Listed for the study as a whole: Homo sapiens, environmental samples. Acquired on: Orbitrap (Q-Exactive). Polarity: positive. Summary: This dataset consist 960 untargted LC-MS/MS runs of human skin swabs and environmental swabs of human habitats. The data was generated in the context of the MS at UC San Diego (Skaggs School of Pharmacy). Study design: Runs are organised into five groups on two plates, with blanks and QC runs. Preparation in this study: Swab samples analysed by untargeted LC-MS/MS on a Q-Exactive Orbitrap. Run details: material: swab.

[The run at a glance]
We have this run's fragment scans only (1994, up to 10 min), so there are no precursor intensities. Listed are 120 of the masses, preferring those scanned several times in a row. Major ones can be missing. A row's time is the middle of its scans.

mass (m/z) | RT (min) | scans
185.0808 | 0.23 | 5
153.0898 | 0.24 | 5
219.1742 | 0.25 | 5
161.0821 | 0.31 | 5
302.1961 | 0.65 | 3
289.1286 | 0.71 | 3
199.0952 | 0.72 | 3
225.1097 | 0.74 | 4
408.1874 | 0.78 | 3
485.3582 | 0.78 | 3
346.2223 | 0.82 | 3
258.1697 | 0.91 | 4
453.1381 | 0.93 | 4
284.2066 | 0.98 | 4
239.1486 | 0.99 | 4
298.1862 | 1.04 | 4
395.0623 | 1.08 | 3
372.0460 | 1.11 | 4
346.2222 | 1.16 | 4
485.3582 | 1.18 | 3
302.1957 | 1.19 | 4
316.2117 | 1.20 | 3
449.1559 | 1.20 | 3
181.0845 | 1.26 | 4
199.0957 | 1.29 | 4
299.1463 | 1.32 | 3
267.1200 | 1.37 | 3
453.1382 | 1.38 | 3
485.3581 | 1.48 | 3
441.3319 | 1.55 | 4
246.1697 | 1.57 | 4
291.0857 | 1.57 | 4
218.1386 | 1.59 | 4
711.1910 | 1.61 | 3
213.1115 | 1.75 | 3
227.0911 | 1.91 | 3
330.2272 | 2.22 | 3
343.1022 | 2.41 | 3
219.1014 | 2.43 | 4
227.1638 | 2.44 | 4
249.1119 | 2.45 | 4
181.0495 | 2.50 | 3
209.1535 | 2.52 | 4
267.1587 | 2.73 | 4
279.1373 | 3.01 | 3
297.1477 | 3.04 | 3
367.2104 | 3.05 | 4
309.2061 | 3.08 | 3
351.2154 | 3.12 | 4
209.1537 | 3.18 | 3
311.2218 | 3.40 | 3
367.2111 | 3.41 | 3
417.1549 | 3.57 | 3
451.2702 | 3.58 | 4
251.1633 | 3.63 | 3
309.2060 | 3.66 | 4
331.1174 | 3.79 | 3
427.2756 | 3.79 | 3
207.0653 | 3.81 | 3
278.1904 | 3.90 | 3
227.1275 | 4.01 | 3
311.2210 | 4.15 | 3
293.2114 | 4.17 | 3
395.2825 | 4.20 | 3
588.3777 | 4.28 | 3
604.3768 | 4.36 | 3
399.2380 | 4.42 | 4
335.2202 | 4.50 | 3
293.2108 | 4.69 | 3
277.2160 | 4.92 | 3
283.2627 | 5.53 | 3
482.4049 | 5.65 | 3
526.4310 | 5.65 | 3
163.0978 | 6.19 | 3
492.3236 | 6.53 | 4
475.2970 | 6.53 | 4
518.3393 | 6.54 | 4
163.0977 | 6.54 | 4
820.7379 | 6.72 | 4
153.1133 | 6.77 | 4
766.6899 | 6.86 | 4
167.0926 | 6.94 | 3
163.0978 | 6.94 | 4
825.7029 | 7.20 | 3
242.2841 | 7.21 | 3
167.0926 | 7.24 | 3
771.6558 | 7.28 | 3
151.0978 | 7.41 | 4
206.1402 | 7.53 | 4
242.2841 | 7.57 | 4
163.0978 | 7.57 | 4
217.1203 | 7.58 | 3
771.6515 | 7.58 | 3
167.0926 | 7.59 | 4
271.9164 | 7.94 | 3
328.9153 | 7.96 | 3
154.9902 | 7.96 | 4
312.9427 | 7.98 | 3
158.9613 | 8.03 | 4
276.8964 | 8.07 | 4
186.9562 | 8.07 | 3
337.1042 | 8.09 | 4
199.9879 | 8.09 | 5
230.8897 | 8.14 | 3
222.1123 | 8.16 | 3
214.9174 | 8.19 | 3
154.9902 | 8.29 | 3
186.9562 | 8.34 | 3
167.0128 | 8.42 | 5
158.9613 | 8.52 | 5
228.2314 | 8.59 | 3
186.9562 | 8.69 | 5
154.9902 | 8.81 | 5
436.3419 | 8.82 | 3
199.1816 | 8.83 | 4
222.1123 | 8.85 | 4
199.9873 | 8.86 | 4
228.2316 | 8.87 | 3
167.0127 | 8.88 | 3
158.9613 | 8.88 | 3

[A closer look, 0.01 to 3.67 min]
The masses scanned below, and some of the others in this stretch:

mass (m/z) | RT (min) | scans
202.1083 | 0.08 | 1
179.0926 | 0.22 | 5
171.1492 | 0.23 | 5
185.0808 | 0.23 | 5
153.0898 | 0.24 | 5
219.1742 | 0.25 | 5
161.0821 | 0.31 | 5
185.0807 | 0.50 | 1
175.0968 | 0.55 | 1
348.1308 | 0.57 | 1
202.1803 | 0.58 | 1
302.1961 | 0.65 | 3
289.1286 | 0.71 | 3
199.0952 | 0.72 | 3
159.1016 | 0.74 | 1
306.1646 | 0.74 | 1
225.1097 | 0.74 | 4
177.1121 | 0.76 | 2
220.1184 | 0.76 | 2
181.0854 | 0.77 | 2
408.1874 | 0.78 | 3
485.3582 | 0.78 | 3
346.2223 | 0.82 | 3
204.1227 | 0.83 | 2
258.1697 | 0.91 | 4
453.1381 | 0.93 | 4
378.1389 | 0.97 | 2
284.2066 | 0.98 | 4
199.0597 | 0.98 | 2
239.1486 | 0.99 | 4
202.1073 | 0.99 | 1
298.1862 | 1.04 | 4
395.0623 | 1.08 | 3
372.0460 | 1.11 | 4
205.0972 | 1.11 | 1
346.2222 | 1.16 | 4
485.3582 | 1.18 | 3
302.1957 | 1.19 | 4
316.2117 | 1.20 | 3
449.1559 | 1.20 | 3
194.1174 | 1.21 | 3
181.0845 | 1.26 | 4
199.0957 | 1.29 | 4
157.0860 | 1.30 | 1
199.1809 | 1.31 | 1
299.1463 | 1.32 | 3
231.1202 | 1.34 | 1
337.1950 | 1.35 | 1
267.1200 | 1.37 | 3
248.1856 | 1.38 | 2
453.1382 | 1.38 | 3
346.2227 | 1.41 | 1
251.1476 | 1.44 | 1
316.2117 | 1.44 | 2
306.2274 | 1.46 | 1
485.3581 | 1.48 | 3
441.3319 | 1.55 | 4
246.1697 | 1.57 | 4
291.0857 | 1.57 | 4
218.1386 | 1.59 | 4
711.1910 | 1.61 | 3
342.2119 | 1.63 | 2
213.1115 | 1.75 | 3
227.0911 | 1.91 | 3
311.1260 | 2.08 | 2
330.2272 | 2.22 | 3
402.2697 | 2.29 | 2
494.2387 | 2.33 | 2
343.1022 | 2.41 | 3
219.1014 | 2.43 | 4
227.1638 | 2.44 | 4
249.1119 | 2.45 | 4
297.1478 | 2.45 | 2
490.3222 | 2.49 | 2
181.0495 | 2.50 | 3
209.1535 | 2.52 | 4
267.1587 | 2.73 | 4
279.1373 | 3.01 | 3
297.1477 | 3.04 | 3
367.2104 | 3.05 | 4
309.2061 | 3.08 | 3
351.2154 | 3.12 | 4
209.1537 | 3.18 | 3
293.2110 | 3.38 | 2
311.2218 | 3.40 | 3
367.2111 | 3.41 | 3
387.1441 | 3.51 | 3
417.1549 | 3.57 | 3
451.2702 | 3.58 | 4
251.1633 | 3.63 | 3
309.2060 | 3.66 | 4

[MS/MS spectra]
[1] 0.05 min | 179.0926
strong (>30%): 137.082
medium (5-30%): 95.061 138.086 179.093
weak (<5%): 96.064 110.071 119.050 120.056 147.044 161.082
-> Ion formula C8H11N4O+; adduct and structure open.

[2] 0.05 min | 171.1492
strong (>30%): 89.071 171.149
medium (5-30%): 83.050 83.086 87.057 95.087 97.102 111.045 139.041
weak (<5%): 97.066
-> Ion C9H19N2O+, likely [M+H]+ of C9H18N2O; structure open.
Structure candidates for C9H18N2O [M+H]+, most likely first:
3-Cyclohexyl-1,1-dimethylurea, CN(C)C(=O)NC1CCCCC1, p=0.25
1-Cyclohexyl-3-ethylurea, CCNC(=O)NC1CCCCC1, p=0.05
something else, p=0.70

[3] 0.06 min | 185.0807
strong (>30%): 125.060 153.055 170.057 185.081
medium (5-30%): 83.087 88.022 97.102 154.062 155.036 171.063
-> Ion C9H13O4+, likely [M+H]+ of C9H12O4; structure open. Likely class: Phenols.

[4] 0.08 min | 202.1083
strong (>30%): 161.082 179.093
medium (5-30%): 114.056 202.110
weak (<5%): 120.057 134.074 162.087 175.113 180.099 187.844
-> Ion formula C10H12N5+; adduct and structure open.

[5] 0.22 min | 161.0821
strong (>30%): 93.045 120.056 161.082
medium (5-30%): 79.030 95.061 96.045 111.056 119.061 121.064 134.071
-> Ion formula C8H9N4+; adduct and structure open.

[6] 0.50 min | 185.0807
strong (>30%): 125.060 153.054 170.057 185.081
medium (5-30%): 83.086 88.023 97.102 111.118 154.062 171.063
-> Ion C9H13O4+, likely [M+H]+ of C9H12O4; structure open. Likely class: Phenols.

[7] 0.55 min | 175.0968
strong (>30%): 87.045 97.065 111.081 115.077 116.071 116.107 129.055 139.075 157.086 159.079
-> Ion C8H15O4+, likely [M+H]+ of C8H14O4; structure open.

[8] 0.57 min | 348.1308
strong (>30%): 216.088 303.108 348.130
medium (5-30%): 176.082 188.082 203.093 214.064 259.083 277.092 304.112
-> Kinetin Riboside, OCC1OC(n2cnc3c(NCc4ccco4)ncnc32)C(O)C1O or a close isomer (C15H17N5O5, [M+H]+).
Structure candidates for C15H17N5O5 [M+H]+, most likely first:
Kinetin Riboside, OCC1OC(n2cnc3c(NCc4ccco4)ncnc32)C(O)C1O, p=0.49
CC#Cc1nc(N)c2c(C(N)=O)cn(C3OC(CO)C(O)C3O)c2n1, p=0.06
something else, p=0.45

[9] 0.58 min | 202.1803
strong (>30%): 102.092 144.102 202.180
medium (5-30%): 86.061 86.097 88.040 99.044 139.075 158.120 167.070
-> Ion formula C11H24NO2+; adduct and structure open.

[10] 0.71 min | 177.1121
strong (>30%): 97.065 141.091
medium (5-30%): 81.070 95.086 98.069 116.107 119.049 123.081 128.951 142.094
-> Ion C8H17O4+, likely [M+H]+ of C8H16O4; structure open.
Structure candidates for C8H16O4 [M+H]+, most likely first:
CC(O)C1(O)CCC(O)OC1C (in silico), p=0.18
2,3-Dihydropyrenophorolic acid, CC(O)CCC(O)CCC(=O)O, p=0.04
something else, p=0.78

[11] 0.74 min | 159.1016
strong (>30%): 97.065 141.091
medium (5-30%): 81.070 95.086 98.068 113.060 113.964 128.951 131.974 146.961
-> Ion C8H15O3+, likely [M+H]+ of C8H14O3; structure open.

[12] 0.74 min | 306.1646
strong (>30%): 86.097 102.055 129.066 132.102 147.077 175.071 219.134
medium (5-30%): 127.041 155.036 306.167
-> Ion C12H24N3O6+, likely [M+H]+ of C12H23N3O6; structure open. Likely class: Polypeptides.
Structure candidates for C12H23N3O6 [M+H]+, most likely first:
Ser-Ser-Leu, CC(C)CC(NC(=O)C(CO)NC(=O)C(N)CO)C(=O)O, p=0.49
Ser-Ser-Ile, CCC(C)C(NC(=O)C(CO)NC(=O)C(N)CO)C(=O)O, p=0.10
something else, p=0.41

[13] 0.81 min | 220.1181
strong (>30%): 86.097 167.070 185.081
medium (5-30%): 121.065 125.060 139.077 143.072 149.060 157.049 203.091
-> Ion formula C9H18NO5+; adduct and structure open.

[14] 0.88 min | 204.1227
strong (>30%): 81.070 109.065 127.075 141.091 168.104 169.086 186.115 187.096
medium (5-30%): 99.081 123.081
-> Ion formula C9H18NO4+; adduct and structure open.

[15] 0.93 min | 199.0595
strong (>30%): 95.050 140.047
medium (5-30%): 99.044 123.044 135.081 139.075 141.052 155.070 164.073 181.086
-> Formula C9H10O5, ion [M+H]+. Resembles Syringic acid (COc1cc(C(=O)O)cc(OC)c1O) but not peak for peak; possibly an isomer. (Benzene and substituted derivatives)

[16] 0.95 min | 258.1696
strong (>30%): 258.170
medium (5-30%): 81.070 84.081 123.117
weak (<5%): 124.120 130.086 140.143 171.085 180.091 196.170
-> Ion C13H24NO4+, likely [M+H]+ of C13H23NO4; structure open.
Structure candidates for C13H23NO4 [M+H]+, most likely first:
4-oxo-4-(2,2,6,6-tetramethylpiperidin-4-yl)oxybutanoic acid, CC1(C)CC(OC(=O)CCC(=O)O)CC(C)(C)N1, p=0.18
something else, p=0.82

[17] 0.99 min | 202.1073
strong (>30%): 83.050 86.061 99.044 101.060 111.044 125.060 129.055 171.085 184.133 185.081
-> Ion formula C9H16NO4+; adduct and structure open. Possibly formed in the source.

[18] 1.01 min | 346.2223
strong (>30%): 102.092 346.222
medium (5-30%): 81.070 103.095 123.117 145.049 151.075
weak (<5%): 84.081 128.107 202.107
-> Ion C17H32NO6+, likely [M+H]+ of C17H31NO6; structure open.
Structure candidates for C17H31NO6 [M+H]+, most likely first:
CC1(C)CC(OC(=O)CCC(=O)OCCO)CC(C)(C)N1CCO (in silico), p=0.16
CC1(C)CC(OCCOC(=O)CCC(=O)O)CC(C)(C)N1CCO (in silico), p=0.05
something else, p=0.79

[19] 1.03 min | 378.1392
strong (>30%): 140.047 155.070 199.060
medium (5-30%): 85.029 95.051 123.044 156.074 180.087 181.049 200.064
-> Glucosyringic acid, COc1cc(C(=O)O)cc(OC)c1OC1OC(CO)C(O)C(O)C1O or a close isomer (C15H20O10, [M+NH4]+). Likely class: Tannins.
Structure candidates for C15H20O10 [M+NH4]+, most likely first:
Glucosyringic acid, COc1cc(C(=O)O)cc(OC)c1OC1OC(CO)C(O)C(O)C1O, p=0.40
Benzoic acid + 1O, 2MeO, O-Hex, COc1cc(C(=O)OC2OC(CO)C(O)C(O)C2O)cc(OC)c1O, p=0.12
something else, p=0.48

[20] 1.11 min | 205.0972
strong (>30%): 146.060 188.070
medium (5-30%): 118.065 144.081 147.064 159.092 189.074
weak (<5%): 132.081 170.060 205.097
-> Putatively Tryptophan (C11H12N2O2, [M+H]+): NC(Cc1c[nH]c2ccccc12)C(=O)O Ambiguous: O=C(O)CNCc1c[nH]c2ccccc12 fits too. (Organoheterocyclic compounds > Indoles and derivatives)

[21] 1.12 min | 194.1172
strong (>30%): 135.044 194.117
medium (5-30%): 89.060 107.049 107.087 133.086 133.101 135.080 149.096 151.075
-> Ion formula C11H16NO2+; adduct and structure open.

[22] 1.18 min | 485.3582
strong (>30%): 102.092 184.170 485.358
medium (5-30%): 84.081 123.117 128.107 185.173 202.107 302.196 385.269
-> Ion C26H49N2O6+, likely [M+H]+ of C26H48N2O6; structure open. Likely class: Piperidines.
Structure candidates for C26H48N2O6 [M+H]+, most likely first:
CC1(C)CC(OC(=O)CCC(=O)OC2CC(C)(C)N(CCO)C(C)(C)C2)CC(C)(C)N1CCO, p=0.49
CCON1C(C)(C)CC(OC(=O)CCC(=O)OC2CC(C)(C)N(OCC)C(C)(C)C2)CC1(C)C, p=0.05
something else, p=0.46

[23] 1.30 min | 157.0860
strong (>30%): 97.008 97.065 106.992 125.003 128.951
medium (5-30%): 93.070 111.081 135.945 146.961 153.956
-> Precursor loses CH2O2 to 111.081, C2H4O2 to 97.065, CH2O2 + H2O to 93.070. Ion C8H13O3+, likely [M+H]+ of C8H12O3; structure open. Much of the strong signal is not assigned to this ion.

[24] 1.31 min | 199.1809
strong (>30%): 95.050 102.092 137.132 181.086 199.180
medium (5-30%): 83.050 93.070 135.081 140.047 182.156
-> Ion C11H23N2O+, likely [M+NH4]+ of C11H19NO; structure open.

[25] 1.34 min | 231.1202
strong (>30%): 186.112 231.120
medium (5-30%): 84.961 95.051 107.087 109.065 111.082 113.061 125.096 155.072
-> Ion formula C9H20NaO5+; adduct and structure open. Another ion of the same compound would help confirm this.

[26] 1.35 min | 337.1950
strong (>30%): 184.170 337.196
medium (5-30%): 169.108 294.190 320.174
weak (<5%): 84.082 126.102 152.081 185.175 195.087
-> Precursor loses HNCO to 294.190. By mass alone: 169.108 C7H13N4O+. No formula scored well. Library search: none.

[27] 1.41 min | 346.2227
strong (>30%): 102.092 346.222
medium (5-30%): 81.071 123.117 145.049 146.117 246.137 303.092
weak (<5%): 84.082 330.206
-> Ion C17H32NO6+, likely [M+H]+ of C17H31NO6; structure open.
Structure candidates for C17H31NO6 [M+H]+, most likely first:
CC1(C)CC(O)CC(C)(C)N1CCOCCOC(=O)CCC(=O)O (in silico), p=0.15
something else, p=0.85

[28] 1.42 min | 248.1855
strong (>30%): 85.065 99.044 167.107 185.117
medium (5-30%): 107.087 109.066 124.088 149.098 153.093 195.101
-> Ion C12H26NO4+, likely [M+NH4]+ of C12H22O4; structure open.

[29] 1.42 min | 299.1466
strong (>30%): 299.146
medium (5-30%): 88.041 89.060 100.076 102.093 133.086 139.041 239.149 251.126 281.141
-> Ion formula probably C13H24NaO6+. This scan alone may not settle the call.

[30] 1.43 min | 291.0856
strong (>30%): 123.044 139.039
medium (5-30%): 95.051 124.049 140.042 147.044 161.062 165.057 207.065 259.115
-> Neutral formula C15H14O6 ([M+H]+); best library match epicatechin, SMILES Oc1cc(O)c2c(c1)OC(c1ccc(O)c(O)c1)C(O)C2. The spectrum does not separate it from 3`,4,4`,5,7-Pentahydroxyflavan (Oc1cc(O)c2c(c1)OC(c1ccc(O)c(O)c1)CC2O). Class: Phenylpropanoids and polyketides / Flavonoids.

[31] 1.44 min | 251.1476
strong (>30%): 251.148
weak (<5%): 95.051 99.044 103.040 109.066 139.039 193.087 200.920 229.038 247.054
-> Ion formula C10H20N4NaO2+; adduct and structure open. Another ion of the same compound would help confirm this.

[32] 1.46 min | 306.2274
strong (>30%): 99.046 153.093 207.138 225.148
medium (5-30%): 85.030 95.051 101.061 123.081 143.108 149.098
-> Ion formula probably C15H32NO5+. This spectrum alone may not be enough to confirm it.

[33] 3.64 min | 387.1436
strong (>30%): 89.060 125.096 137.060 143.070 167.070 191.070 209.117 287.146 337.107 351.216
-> By mass alone: 89.060 C4H9O2+. No formula scored well. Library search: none.

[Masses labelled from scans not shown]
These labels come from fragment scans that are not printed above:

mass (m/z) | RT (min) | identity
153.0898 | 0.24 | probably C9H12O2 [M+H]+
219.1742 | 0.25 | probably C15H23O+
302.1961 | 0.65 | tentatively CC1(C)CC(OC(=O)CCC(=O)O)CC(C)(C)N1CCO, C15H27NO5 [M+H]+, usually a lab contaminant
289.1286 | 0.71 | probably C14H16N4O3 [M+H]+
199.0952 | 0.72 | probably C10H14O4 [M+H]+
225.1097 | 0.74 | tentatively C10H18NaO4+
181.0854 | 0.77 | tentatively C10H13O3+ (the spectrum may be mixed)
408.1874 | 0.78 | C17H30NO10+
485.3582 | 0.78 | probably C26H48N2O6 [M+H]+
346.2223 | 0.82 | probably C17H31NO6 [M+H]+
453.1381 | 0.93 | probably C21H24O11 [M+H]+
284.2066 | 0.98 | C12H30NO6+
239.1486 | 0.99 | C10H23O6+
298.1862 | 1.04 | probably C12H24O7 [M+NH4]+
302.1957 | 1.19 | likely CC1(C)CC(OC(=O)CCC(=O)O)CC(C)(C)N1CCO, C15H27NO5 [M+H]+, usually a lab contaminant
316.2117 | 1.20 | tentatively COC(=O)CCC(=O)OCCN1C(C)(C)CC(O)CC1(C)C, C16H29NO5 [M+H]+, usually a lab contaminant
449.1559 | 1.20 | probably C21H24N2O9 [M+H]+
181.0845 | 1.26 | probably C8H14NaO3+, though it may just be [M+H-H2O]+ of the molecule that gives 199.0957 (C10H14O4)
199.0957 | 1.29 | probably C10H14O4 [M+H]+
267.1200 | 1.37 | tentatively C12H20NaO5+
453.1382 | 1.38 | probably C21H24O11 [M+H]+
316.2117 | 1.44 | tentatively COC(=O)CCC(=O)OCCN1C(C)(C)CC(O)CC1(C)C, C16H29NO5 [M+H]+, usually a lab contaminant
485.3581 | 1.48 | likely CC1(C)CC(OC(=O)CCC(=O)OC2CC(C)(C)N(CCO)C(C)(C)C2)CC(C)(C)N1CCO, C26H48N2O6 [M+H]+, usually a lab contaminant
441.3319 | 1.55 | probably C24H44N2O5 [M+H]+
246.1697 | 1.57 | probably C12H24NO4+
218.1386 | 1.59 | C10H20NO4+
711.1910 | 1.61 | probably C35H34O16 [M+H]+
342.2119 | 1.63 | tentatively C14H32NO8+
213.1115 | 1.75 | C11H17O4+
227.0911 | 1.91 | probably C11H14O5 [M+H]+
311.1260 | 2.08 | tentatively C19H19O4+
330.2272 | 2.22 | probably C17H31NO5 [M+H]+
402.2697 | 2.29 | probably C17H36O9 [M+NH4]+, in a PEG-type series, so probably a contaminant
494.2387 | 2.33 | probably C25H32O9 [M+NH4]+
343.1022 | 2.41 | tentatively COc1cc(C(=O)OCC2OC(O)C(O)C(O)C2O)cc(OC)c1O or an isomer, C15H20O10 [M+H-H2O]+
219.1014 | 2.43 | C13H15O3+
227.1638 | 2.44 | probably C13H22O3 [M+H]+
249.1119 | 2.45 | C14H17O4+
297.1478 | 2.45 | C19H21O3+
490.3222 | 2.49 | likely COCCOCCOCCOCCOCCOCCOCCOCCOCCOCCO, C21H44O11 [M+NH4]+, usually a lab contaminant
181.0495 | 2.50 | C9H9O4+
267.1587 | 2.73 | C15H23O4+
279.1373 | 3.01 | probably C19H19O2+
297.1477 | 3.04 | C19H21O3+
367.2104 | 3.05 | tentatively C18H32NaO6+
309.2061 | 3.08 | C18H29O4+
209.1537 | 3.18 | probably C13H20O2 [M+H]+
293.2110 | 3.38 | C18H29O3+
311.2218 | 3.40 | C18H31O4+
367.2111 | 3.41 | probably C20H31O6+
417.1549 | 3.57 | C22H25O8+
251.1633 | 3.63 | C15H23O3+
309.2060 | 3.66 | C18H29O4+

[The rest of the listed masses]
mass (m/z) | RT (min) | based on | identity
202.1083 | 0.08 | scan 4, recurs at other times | C10H12N5+ (perhaps background, or a peak's tail)
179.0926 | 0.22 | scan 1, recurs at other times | C8H11N4O+ (perhaps background, or a peak's tail)
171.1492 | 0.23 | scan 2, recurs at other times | probably C9H18N2O [M+H]+ (perhaps background, or a peak's tail)
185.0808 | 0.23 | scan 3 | probably C9H12O4 [M+H]+
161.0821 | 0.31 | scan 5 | C8H9N4+
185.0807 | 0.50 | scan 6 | probably C9H12O4 [M+H]+
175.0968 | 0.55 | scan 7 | probably C8H14O4 [M+H]+
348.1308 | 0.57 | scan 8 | Kinetin Riboside or an isomer, C15H17N5O5 [M+H]+
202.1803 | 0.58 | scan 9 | C11H24NO2+
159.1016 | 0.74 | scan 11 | probably C8H14O3 [M+H]+
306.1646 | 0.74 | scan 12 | probably C12H23N3O6 [M+H]+
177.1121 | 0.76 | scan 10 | probably C8H16O4 [M+H]+
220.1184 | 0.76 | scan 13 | C9H18NO5+
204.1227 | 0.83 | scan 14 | C9H18NO4+
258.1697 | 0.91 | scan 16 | probably C13H23NO4 [M+H]+
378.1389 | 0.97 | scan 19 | Glucosyringic acid or an isomer, C15H20O10 [M+NH4]+
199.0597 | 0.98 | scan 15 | tentatively Syringic acid or an isomer, C9H10O5 [M+H]+
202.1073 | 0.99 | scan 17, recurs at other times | C9H16NO4+ (perhaps background, or a peak's tail)
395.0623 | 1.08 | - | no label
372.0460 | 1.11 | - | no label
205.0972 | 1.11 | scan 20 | putatively Tryptophan or an isomer, C11H12N2O2 [M+H]+
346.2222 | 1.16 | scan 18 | probably C17H31NO6 [M+H]+
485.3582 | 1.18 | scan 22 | probably C26H48N2O6 [M+H]+
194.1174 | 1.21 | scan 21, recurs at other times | C11H16NO2+ (perhaps background, or a peak's tail)
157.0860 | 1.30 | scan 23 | probably C8H12O3 [M+H]+ (the spectrum may be mixed)
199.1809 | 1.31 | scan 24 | probably C11H19NO [M+NH4]+
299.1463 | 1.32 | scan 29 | tentatively C13H24NaO6+
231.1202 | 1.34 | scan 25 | probably C9H20NaO5+
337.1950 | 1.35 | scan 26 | no label
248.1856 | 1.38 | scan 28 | probably C12H22O4 [M+NH4]+
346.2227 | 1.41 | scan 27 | probably C17H31NO6 [M+H]+
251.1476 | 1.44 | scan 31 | probably C10H20N4NaO2+
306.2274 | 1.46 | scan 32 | tentatively C15H32NO5+
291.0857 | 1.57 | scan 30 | putatively epicatechin or an isomer, C15H14O6 [M+H]+
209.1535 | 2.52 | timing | probably [M+H-H2O]+ of the molecule that gives 227.1638 (C13H22O3)
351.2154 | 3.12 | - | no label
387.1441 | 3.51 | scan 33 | no label
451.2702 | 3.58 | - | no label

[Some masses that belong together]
- At 2.44 min, 2 masses probably come from one molecule, C13H22O3: 227.1638 [M+H]+ and 209.1535 [M+H-H2O]+.